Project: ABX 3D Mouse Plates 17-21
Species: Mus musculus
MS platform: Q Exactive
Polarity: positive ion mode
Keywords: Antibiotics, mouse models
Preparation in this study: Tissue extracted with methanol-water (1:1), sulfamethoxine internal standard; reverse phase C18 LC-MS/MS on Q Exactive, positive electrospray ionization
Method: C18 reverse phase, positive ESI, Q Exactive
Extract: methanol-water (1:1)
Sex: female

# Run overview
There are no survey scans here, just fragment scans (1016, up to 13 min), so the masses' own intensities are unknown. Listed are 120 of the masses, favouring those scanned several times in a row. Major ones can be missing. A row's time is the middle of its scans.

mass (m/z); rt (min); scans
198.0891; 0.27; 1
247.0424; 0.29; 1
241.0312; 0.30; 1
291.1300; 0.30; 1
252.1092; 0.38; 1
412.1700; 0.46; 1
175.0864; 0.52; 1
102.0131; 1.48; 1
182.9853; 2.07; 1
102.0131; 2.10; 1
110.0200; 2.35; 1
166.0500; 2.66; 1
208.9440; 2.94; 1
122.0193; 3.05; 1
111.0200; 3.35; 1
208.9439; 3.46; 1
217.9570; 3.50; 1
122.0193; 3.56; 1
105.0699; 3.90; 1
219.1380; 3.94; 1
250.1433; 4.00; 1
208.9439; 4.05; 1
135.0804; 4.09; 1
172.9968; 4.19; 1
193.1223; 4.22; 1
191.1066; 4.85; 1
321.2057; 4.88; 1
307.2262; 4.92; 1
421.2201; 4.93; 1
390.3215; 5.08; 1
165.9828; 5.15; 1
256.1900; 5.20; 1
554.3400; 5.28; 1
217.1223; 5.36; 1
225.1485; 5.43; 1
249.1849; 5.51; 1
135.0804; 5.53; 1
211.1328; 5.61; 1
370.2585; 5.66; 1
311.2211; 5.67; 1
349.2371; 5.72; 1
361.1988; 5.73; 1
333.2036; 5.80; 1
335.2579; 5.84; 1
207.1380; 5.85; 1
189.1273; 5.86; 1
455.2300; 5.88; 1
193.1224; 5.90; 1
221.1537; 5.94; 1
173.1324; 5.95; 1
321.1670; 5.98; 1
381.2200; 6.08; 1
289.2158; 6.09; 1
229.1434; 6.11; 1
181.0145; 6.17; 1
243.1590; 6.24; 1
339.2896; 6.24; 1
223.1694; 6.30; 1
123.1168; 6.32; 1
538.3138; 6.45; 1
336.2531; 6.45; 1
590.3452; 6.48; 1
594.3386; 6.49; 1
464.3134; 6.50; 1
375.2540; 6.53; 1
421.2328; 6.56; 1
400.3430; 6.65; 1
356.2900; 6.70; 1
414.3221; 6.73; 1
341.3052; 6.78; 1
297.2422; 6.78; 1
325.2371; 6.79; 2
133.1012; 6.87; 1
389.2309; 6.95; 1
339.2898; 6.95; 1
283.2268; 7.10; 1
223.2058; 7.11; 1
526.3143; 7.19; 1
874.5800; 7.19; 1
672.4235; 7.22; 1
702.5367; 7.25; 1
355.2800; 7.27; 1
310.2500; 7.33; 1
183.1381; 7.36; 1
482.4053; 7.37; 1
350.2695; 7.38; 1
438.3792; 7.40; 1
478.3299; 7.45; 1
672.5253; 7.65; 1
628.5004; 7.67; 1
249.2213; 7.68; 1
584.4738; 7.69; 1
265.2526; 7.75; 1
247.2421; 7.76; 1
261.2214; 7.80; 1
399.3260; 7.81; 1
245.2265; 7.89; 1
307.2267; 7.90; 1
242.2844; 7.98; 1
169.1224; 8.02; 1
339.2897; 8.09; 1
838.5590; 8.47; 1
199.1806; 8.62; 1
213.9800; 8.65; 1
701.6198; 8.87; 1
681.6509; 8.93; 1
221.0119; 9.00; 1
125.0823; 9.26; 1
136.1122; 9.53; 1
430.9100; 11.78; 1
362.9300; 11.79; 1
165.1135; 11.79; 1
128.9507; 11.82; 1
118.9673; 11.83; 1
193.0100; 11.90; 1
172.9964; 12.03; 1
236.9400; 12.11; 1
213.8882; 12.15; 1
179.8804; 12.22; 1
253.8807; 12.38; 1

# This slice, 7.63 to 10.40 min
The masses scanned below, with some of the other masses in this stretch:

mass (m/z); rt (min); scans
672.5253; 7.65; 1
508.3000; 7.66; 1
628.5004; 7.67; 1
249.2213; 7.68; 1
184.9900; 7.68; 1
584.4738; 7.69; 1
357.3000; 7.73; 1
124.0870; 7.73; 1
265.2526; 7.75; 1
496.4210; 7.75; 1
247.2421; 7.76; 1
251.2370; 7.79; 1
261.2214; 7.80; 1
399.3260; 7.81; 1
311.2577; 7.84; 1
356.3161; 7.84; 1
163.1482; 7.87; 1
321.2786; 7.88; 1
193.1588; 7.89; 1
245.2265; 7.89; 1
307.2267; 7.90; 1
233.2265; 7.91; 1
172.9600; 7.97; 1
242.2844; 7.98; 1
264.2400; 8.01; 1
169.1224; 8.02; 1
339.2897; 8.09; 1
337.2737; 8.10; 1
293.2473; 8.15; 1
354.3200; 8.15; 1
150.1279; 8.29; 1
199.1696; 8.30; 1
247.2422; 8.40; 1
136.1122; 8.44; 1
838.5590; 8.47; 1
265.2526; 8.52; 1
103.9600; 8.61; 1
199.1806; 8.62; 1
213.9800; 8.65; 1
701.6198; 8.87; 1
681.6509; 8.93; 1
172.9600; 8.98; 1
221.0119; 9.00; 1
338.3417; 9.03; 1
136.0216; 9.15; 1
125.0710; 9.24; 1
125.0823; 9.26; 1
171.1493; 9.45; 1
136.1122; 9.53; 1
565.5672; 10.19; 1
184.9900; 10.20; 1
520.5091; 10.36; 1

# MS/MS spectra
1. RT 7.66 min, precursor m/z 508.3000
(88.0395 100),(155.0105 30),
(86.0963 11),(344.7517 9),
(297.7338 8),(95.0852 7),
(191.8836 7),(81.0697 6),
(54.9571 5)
Small ions: 95.0852 C7H11+, 88.0395 C3H6NO2+, 86.0963 C5H12N+, 81.0697 C6H9+. Formula: undetermined. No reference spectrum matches.

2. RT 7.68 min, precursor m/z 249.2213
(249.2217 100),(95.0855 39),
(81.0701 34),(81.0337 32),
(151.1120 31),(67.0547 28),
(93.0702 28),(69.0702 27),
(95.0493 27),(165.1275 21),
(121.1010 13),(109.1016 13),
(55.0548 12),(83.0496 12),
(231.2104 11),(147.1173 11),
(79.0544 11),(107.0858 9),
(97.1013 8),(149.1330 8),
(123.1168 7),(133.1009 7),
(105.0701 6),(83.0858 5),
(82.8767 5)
Composition C17H29O+; not identified further. (p = 1.00).
Peak assignments: 55.0548 C4H7+; 67.0547 C5H7+; 69.0702 C5H9+; 79.0544 C6H7+; 81.0337 C5H5O+; 81.0701 C6H9+; 83.0496 C5H7O+; 83.0858 C6H11+; 93.0702 C7H9+; 95.0493 C6H7O+; 95.0855 C7H11+; 97.1013 C7H13+; 105.0701 C8H9+; 107.0858 C8H11+; 109.1016 C8H13+; 121.1010 C9H13+; 123.1168 C9H15+; 133.1009 C10H13+; 147.1173 C11H15+; 149.1330 C11H17+; 151.1120 C10H15O+ (loss of C7H14); 165.1275 C11H17O+ (loss of C6H12); 231.2104 C17H27+ (loss of H2O); 249.2217 C17H29O+ (precursor)

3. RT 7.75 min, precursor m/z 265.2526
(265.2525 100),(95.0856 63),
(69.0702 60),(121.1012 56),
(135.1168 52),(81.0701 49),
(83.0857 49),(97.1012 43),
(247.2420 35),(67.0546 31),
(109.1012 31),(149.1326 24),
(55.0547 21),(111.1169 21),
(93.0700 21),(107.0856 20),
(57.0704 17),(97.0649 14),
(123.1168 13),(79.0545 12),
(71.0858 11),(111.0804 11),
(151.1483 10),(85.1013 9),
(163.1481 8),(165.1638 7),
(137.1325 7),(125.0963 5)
Composition C18H33O+; not identified further. (p = 1.00).
Peak assignments: 55.0547 C4H7+; 57.0704 C4H9+; 67.0546 C5H7+; 69.0702 C5H9+; 71.0858 C5H11+; 79.0545 C6H7+; 81.0701 C6H9+; 83.0857 C6H11+; 85.1013 C6H13+; 93.0700 C7H9+; 95.0856 C7H11+; 97.0649 C6H9O+; 97.1012 C7H13+; 107.0856 C8H11+; 109.1012 C8H13+; 111.0804 C7H11O+; 111.1169 C8H15+; 121.1012 C9H13+; 123.1168 C9H15+; 125.0963 C8H13O+; 135.1168 C10H15+; 137.1325 C10H17+; 149.1326 C11H17+; 151.1483 C11H19+; 163.1481 C12H19+; 165.1638 C12H21+; 247.2420 C18H31+ (loss of H2O); 265.2525 C18H33O+ (precursor)

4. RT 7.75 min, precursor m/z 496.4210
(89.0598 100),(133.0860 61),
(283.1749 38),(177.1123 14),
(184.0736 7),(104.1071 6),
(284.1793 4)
Ion C26H58NO7+, likely [M+NH4]+ of C26H54O7; structure open. (p = 0.91). Class: Organooxygen compounds.
Peak assignments: 283.1749 C12H27O7+

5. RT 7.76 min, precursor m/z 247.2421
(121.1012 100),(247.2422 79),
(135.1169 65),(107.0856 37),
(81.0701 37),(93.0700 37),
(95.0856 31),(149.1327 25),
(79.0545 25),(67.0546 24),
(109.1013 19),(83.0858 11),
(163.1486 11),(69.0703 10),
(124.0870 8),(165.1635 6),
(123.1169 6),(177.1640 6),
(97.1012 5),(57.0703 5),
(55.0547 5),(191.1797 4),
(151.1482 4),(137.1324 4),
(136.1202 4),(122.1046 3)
Composition C18H31+; not identified further. (p = 1.00).
Peak assignments: 55.0547 C4H7+; 57.0703 C4H9+; 67.0546 C5H7+; 69.0703 C5H9+; 79.0545 C6H7+; 81.0701 C6H9+; 83.0858 C6H11+; 93.0700 C7H9+; 95.0856 C7H11+; 97.1012 C7H13+; 107.0856 C8H11+; 109.1013 C8H13+; 121.1012 C9H13+; 123.1169 C9H15+; 135.1169 C10H15+; 149.1327 C11H17+ (loss of C7H14); 163.1486 C12H19+ (loss of C6H12); 165.1635 C12H21+ (loss of C6H10); 177.1640 C13H21+ (loss of C5H10); 191.1797 C14H23+ (loss of C4H8); 247.2422 C18H31+ (precursor)

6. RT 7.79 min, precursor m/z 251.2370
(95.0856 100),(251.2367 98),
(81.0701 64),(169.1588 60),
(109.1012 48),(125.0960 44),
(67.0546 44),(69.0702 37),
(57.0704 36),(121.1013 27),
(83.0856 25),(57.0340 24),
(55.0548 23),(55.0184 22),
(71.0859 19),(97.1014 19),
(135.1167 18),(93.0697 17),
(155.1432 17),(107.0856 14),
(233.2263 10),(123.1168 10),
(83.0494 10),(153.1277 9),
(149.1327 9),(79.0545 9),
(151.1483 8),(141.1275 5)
Composition C17H31O+; not identified further. (p = 1.00). Class: Organooxygen compounds.
Peak assignments: 55.0184 C3H3O+; 55.0548 C4H7+; 57.0340 C3H5O+; 57.0704 C4H9+; 67.0546 C5H7+; 69.0702 C5H9+; 71.0859 C5H11+; 79.0545 C6H7+; 81.0701 C6H9+; 83.0494 C5H7O+; 83.0856 C6H11+; 93.0697 C7H9+; 95.0856 C7H11+; 97.1014 C7H13+; 107.0856 C8H11+; 109.1012 C8H13+; 121.1013 C9H13+; 123.1168 C9H15+; 125.0960 C8H13O+; 135.1167 C10H15+; 141.1275 C9H17O+; 149.1327 C11H17+; 151.1483 C11H19+; 153.1277 C10H17O+ (loss of C7H14); 155.1432 C10H19O+ (loss of C7H12); 169.1588 C11H21O+ (loss of C6H10); 233.2263 C17H29+ (loss of H2O); 251.2367 C17H31O+ (precursor)

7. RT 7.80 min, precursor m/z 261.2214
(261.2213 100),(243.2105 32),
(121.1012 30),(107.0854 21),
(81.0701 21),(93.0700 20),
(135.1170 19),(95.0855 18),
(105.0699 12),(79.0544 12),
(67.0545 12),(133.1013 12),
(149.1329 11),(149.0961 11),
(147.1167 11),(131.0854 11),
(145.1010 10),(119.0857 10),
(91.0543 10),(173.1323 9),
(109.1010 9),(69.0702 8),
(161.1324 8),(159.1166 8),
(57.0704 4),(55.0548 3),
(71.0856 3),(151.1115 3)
Composition C18H29O+; not identified further. (p = 1.00).
Peak assignments: 55.0548 C4H7+; 57.0704 C4H9+; 67.0545 C5H7+; 69.0702 C5H9+; 71.0856 C5H11+; 79.0544 C6H7+; 81.0701 C6H9+; 91.0543 C7H7+; 93.0700 C7H9+; 95.0855 C7H11+; 105.0699 C8H9+; 107.0854 C8H11+; 109.1010 C8H13+; 119.0857 C9H11+; 121.1012 C9H13+; 131.0854 C10H11+; 133.1013 C10H13+; 135.1170 C10H15+; 145.1010 C11H13+; 147.1167 C11H15+; 149.0961 C10H13O+; 149.1329 C11H17+; 151.1115 C10H15O+; 159.1166 C12H15+; 161.1324 C12H17+; 173.1323 C13H17+ (loss of C5H12O); 243.2105 C18H27+ (loss of H2O); 261.2213 C18H29O+ (precursor)

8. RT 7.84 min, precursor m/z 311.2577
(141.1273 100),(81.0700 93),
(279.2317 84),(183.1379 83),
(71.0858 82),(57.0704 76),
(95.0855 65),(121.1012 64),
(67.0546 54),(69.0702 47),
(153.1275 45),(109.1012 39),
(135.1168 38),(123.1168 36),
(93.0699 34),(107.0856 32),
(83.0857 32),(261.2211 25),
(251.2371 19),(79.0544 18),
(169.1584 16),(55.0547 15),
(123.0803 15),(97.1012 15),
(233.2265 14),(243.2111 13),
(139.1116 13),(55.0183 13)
Composition C19H35O3+; not identified further. (p = 1.00).
Peak assignments: 55.0183 C3H3O+; 55.0547 C4H7+; 57.0704 C4H9+; 67.0546 C5H7+; 69.0702 C5H9+; 71.0858 C5H11+; 79.0544 C6H7+; 81.0700 C6H9+; 83.0857 C6H11+; 93.0699 C7H9+; 95.0855 C7H11+; 97.1012 C7H13+; 107.0856 C8H11+; 109.1012 C8H13+; 121.1012 C9H13+; 123.0803 C8H11O+; 123.1168 C9H15+; 135.1168 C10H15+; 139.1116 C9H15O+; 141.1273 C9H17O+; 153.1275 C10H17O+; 169.1584 C11H21O+; 183.1379 C11H19O2+; 233.2265 C17H29+ (loss of C2H6O3); 243.2111 C18H27+; 251.2371 C17H31O+ (loss of C2H4O2); 261.2211 C18H29O+; 279.2317 C18H31O2+ (loss of CH4O)

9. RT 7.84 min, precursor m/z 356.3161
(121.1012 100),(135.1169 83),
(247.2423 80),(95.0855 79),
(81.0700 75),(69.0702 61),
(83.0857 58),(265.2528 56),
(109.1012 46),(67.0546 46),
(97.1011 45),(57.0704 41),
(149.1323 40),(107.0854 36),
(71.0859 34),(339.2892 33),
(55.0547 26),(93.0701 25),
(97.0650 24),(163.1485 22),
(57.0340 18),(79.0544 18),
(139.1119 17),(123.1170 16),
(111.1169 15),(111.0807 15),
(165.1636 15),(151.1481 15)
Composition C21H42NO3+; not identified further. (p = 1.00).
Peak assignments: 55.0547 C4H7+; 57.0340 C3H5O+; 57.0704 C4H9+; 67.0546 C5H7+; 69.0702 C5H9+; 71.0859 C5H11+; 79.0544 C6H7+; 81.0700 C6H9+; 83.0857 C6H11+; 93.0701 C7H9+; 95.0855 C7H11+; 97.0650 C6H9O+; 97.1011 C7H13+; 107.0854 C8H11+; 109.1012 C8H13+; 111.0807 C7H11O+; 111.1169 C8H15+; 121.1012 C9H13+; 123.1170 C9H15+; 135.1169 C10H15+; 139.1119 C9H15O+; 149.1323 C11H17+; 151.1481 C11H19+; 163.1485 C12H19+; 165.1636 C12H21+; 247.2423 C18H31+; 265.2528 C18H33O+ (loss of C3H9NO2); 339.2892 C21H39O3+ (loss of NH3)

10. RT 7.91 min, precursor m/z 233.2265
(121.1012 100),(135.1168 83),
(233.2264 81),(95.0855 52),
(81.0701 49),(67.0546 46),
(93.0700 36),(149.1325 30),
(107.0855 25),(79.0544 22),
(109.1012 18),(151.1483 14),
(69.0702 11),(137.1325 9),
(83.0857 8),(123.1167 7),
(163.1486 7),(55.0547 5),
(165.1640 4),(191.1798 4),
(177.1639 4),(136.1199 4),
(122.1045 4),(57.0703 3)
Composition C17H29+; not identified further. (p = 1.00).
Peak assignments: 55.0547 C4H7+; 67.0546 C5H7+; 69.0702 C5H9+; 79.0544 C6H7+; 81.0701 C6H9+; 83.0857 C6H11+; 93.0700 C7H9+; 95.0855 C7H11+; 107.0855 C8H11+; 109.1012 C8H13+; 121.1012 C9H13+; 123.1167 C9H15+; 135.1168 C10H15+ (loss of C7H14); 137.1325 C10H17+ (loss of C7H12); 149.1325 C11H17+ (loss of C6H12); 151.1483 C11H19+ (loss of C6H10); 163.1486 C12H19+ (loss of C5H10); 165.1640 C12H21+ (loss of C5H8); 191.1798 C14H23+ (loss of C3H6); 233.2264 C17H29+ (precursor)

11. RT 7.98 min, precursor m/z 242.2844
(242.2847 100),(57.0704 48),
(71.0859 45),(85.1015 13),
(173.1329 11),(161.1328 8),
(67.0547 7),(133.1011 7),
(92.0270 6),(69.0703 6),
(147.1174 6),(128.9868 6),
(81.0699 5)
Composition C16H36N+; not identified further. (p = 1.00).
Peak assignments: 57.0704 C4H9+; 69.0703 C5H9+; 71.0859 C5H11+; 85.1015 C6H13+; 242.2847 C16H36N+ (precursor)

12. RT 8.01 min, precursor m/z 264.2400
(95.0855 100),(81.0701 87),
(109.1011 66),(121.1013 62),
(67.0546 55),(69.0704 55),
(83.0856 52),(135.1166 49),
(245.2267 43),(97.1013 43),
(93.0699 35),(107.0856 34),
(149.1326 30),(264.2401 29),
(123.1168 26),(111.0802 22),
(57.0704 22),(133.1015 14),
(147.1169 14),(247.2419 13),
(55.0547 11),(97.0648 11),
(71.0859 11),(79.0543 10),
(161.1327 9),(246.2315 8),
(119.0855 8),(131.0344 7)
Ion formula probably C18H31O+. The selected precursor is its M+1 isotope peak. (p = 0.62)

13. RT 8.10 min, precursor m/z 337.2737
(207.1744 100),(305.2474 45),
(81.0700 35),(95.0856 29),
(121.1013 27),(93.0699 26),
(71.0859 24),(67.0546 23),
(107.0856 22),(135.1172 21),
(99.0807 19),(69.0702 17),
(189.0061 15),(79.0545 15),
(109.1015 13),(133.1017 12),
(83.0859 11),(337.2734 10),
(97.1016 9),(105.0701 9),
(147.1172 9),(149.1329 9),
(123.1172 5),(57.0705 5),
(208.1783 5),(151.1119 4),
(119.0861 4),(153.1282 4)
Composition C21H37O3+; not identified further. (p = 0.99).
Peak assignments: 57.0705 C4H9+; 67.0546 C5H7+; 69.0702 C5H9+; 71.0859 C5H11+; 79.0545 C6H7+; 81.0700 C6H9+; 83.0859 C6H11+; 93.0699 C7H9+; 95.0856 C7H11+; 97.1016 C7H13+; 99.0807 C6H11O+; 105.0701 C8H9+; 107.0856 C8H11+; 109.1015 C8H13+; 121.1013 C9H13+; 123.1172 C9H15+; 133.1017 C10H13+; 135.1172 C10H15+; 147.1172 C11H15+; 149.1329 C11H17+; 151.1119 C10H15O+; 207.1744 C14H23O+; 305.2474 C20H33O2+ (loss of CH4O); 337.2734 C21H37O3+ (precursor)

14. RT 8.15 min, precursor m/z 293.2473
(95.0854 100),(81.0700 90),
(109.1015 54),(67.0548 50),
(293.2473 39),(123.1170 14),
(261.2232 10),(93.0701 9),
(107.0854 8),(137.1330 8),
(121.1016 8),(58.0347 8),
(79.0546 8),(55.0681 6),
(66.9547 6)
Composition C19H33O2+; not identified further. (p = 1.00). Class: Fatty Acyls.
Peak assignments: 67.0548 C5H7+; 79.0546 C6H7+; 81.0700 C6H9+; 93.0701 C7H9+; 95.0854 C7H11+; 107.0854 C8H11+; 109.1015 C8H13+; 121.1016 C9H13+; 123.1170 C9H15+; 137.1330 C10H17+; 293.2473 C19H33O2+ (precursor)

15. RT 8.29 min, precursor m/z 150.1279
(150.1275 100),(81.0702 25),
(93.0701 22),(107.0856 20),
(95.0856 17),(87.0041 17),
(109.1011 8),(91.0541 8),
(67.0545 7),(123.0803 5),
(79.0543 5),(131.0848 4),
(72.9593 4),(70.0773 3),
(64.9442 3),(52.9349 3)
Composition C10H16N+; not identified further. (p = 0.99).
Peak assignments: 67.0545 C5H7+ (loss of C5H9N); 79.0543 C6H7+ (loss of C4H9N); 81.0702 C6H9+ (loss of C4H7N); 91.0541 C7H7+ (loss of C3H9N); 93.0701 C7H9+ (loss of C3H7N); 95.0856 C7H11+ (loss of C3H5N); 107.0856 C8H11+ (loss of C2H5N); 109.1011 C8H13+ (loss of C2H3N); 150.1275 C10H16N+ (precursor)

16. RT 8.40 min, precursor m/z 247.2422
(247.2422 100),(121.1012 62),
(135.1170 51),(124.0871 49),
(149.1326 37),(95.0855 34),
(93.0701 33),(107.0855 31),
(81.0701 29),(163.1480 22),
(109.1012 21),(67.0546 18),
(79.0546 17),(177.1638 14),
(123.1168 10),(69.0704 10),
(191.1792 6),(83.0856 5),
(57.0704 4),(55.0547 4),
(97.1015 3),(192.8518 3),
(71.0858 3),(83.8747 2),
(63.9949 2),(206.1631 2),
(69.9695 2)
Composition C18H31+; not identified further. (p = 1.00).
Peak assignments: 55.0547 C4H7+; 57.0704 C4H9+; 67.0546 C5H7+; 69.0704 C5H9+; 71.0858 C5H11+; 79.0546 C6H7+; 81.0701 C6H9+; 83.0856 C6H11+; 93.0701 C7H9+; 95.0855 C7H11+; 97.1015 C7H13+; 107.0855 C8H11+; 109.1012 C8H13+; 121.1012 C9H13+; 123.1168 C9H15+; 135.1170 C10H15+; 149.1326 C11H17+ (loss of C7H14); 163.1480 C12H19+ (loss of C6H12); 177.1638 C13H21+ (loss of C5H10); 191.1792 C14H23+ (loss of C4H8); 247.2422 C18H31+ (precursor)

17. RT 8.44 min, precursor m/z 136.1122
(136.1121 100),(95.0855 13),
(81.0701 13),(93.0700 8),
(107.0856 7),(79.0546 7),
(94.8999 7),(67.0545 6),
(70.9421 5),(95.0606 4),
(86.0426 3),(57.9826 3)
Composition C9H14N+; not identified further. (p = 0.98).
Peak assignments: 67.0545 C5H7+ (loss of C4H7N); 79.0546 C6H7+ (loss of C3H7N); 81.0701 C6H9+ (loss of C3H5N); 93.0700 C7H9+ (loss of C2H5N); 95.0855 C7H11+ (loss of C2H3N); 107.0856 C8H11+ (loss of CH3N); 136.1121 C9H14N+ (precursor)

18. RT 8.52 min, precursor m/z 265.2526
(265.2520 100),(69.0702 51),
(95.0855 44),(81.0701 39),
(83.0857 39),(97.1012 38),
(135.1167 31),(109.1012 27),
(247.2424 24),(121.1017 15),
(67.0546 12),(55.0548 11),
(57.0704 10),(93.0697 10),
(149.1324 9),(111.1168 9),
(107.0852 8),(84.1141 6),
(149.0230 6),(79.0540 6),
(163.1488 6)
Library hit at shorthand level: FA 18:1 | C18H34O2 | [M+H-H2O]+.
Peak assignments: 55.0548 C4H7+; 57.0704 C4H9+; 67.0546 C5H7+; 69.0702 C5H9+; 79.0540 C6H7+; 81.0701 C6H9+; 83.0857 C6H11+; 93.0697 C7H9+; 95.0855 C7H11+; 97.1012 C7H13+; 107.0852 C8H11+; 109.1012 C8H13+; 111.1168 C8H15+; 121.1017 C9H13+; 135.1167 C10H15+; 149.1324 C11H17+; 163.1488 C12H19+; 247.2424 C18H31+ (loss of H2O); 265.2520 C18H33O+ (precursor)

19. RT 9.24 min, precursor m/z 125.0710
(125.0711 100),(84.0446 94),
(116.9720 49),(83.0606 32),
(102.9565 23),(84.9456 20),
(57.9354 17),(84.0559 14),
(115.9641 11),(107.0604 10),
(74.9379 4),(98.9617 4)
Composition C6H9N2O+; not identified further. (p = 0.99).
Peak assignments: 83.0606 C4H7N2+ (loss of C2H2O); 84.0446 C4H6NO+ (loss of C2H3N); 107.0604 C6H7N2+ (loss of H2O); 125.0711 C6H9N2O+ (precursor)

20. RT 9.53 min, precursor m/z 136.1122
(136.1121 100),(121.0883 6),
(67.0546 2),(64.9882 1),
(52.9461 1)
Composition C9H14N+; not identified further. (p = 1.00).
Peak assignments: 67.0546 C5H7+ (loss of C4H7N); 121.0883 C8H11N+•; 136.1121 C9H14N+ (precursor)

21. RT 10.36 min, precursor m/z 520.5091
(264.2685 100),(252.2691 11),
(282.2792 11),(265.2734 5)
Lipid: Cer 18:1;O2/16:0 (C34H67NO3, [M+H-H2O]+). Double-bond positions are not determined.
Peak assignments: 252.2691 C17H34N+; 264.2685 C18H34N+; 282.2792 C18H36NO+

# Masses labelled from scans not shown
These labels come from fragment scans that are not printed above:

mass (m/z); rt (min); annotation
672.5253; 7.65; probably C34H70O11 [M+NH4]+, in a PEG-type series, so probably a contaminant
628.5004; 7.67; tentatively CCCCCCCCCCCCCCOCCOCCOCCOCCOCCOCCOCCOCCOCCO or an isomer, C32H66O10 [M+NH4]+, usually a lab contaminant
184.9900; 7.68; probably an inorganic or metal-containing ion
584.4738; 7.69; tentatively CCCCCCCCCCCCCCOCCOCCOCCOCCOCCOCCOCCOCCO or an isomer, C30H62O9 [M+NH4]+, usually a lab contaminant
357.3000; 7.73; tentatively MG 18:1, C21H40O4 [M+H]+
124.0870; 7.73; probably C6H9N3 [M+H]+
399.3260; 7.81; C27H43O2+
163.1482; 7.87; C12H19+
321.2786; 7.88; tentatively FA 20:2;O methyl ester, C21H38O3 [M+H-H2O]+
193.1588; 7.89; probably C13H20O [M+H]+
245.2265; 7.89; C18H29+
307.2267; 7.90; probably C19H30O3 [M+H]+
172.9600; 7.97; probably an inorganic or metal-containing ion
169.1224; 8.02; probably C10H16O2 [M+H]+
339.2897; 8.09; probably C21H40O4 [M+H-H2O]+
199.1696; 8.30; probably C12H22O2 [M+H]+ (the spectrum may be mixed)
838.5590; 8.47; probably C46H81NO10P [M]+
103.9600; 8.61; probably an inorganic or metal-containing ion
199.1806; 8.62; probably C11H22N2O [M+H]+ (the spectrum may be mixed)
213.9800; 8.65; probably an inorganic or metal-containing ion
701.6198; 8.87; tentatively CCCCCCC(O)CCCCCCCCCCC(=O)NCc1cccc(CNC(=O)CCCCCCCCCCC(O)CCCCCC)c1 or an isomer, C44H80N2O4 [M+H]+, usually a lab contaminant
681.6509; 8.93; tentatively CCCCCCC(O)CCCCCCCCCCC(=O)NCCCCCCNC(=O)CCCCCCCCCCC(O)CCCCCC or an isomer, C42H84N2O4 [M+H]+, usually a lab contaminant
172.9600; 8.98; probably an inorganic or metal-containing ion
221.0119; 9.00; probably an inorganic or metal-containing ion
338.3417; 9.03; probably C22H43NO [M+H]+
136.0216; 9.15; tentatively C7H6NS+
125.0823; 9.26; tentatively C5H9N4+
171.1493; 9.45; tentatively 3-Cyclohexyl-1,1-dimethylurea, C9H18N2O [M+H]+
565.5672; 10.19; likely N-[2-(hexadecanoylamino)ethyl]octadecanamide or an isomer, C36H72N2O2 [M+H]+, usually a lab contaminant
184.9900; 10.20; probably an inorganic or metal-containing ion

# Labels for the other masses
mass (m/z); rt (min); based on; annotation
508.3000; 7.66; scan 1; unassigned
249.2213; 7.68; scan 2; C17H29O+
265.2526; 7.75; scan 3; C18H33O+
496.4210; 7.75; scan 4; probably C26H54O7 [M+NH4]+, in a PEG-type series, so probably a contaminant
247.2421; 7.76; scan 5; C18H31+
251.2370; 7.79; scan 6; C17H31O+
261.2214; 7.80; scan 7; C18H29O+
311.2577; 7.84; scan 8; C19H35O3+
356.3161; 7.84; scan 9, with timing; probably [M+NH4]+ of the molecule that gives 321.2786 (tentatively FA 20:2;O methyl ester)
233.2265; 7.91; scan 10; C17H29+
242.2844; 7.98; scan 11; C16H36N+
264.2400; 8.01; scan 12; perhaps an isotope peak of C18H31O+
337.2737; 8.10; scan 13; C21H37O3+
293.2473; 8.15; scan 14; C19H33O2+
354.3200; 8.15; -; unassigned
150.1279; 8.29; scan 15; C10H16N+
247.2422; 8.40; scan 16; C18H31+
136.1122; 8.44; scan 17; C9H14N+
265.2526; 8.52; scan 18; putatively FA 18:1, C18H34O2 [M+H-H2O]+
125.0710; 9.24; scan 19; C6H9N2O+
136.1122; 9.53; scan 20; C9H14N+
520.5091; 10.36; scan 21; Cer 18:1;O2/16:0, C34H67NO3 [M+H-H2O]+

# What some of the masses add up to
- At 7.88 min, 2 masses probably come from one molecule, tentatively FA 20:2;O methyl ester (C21H38O3): 321.2786 [M+H-H2O]+ and 356.3161 [M+NH4]+.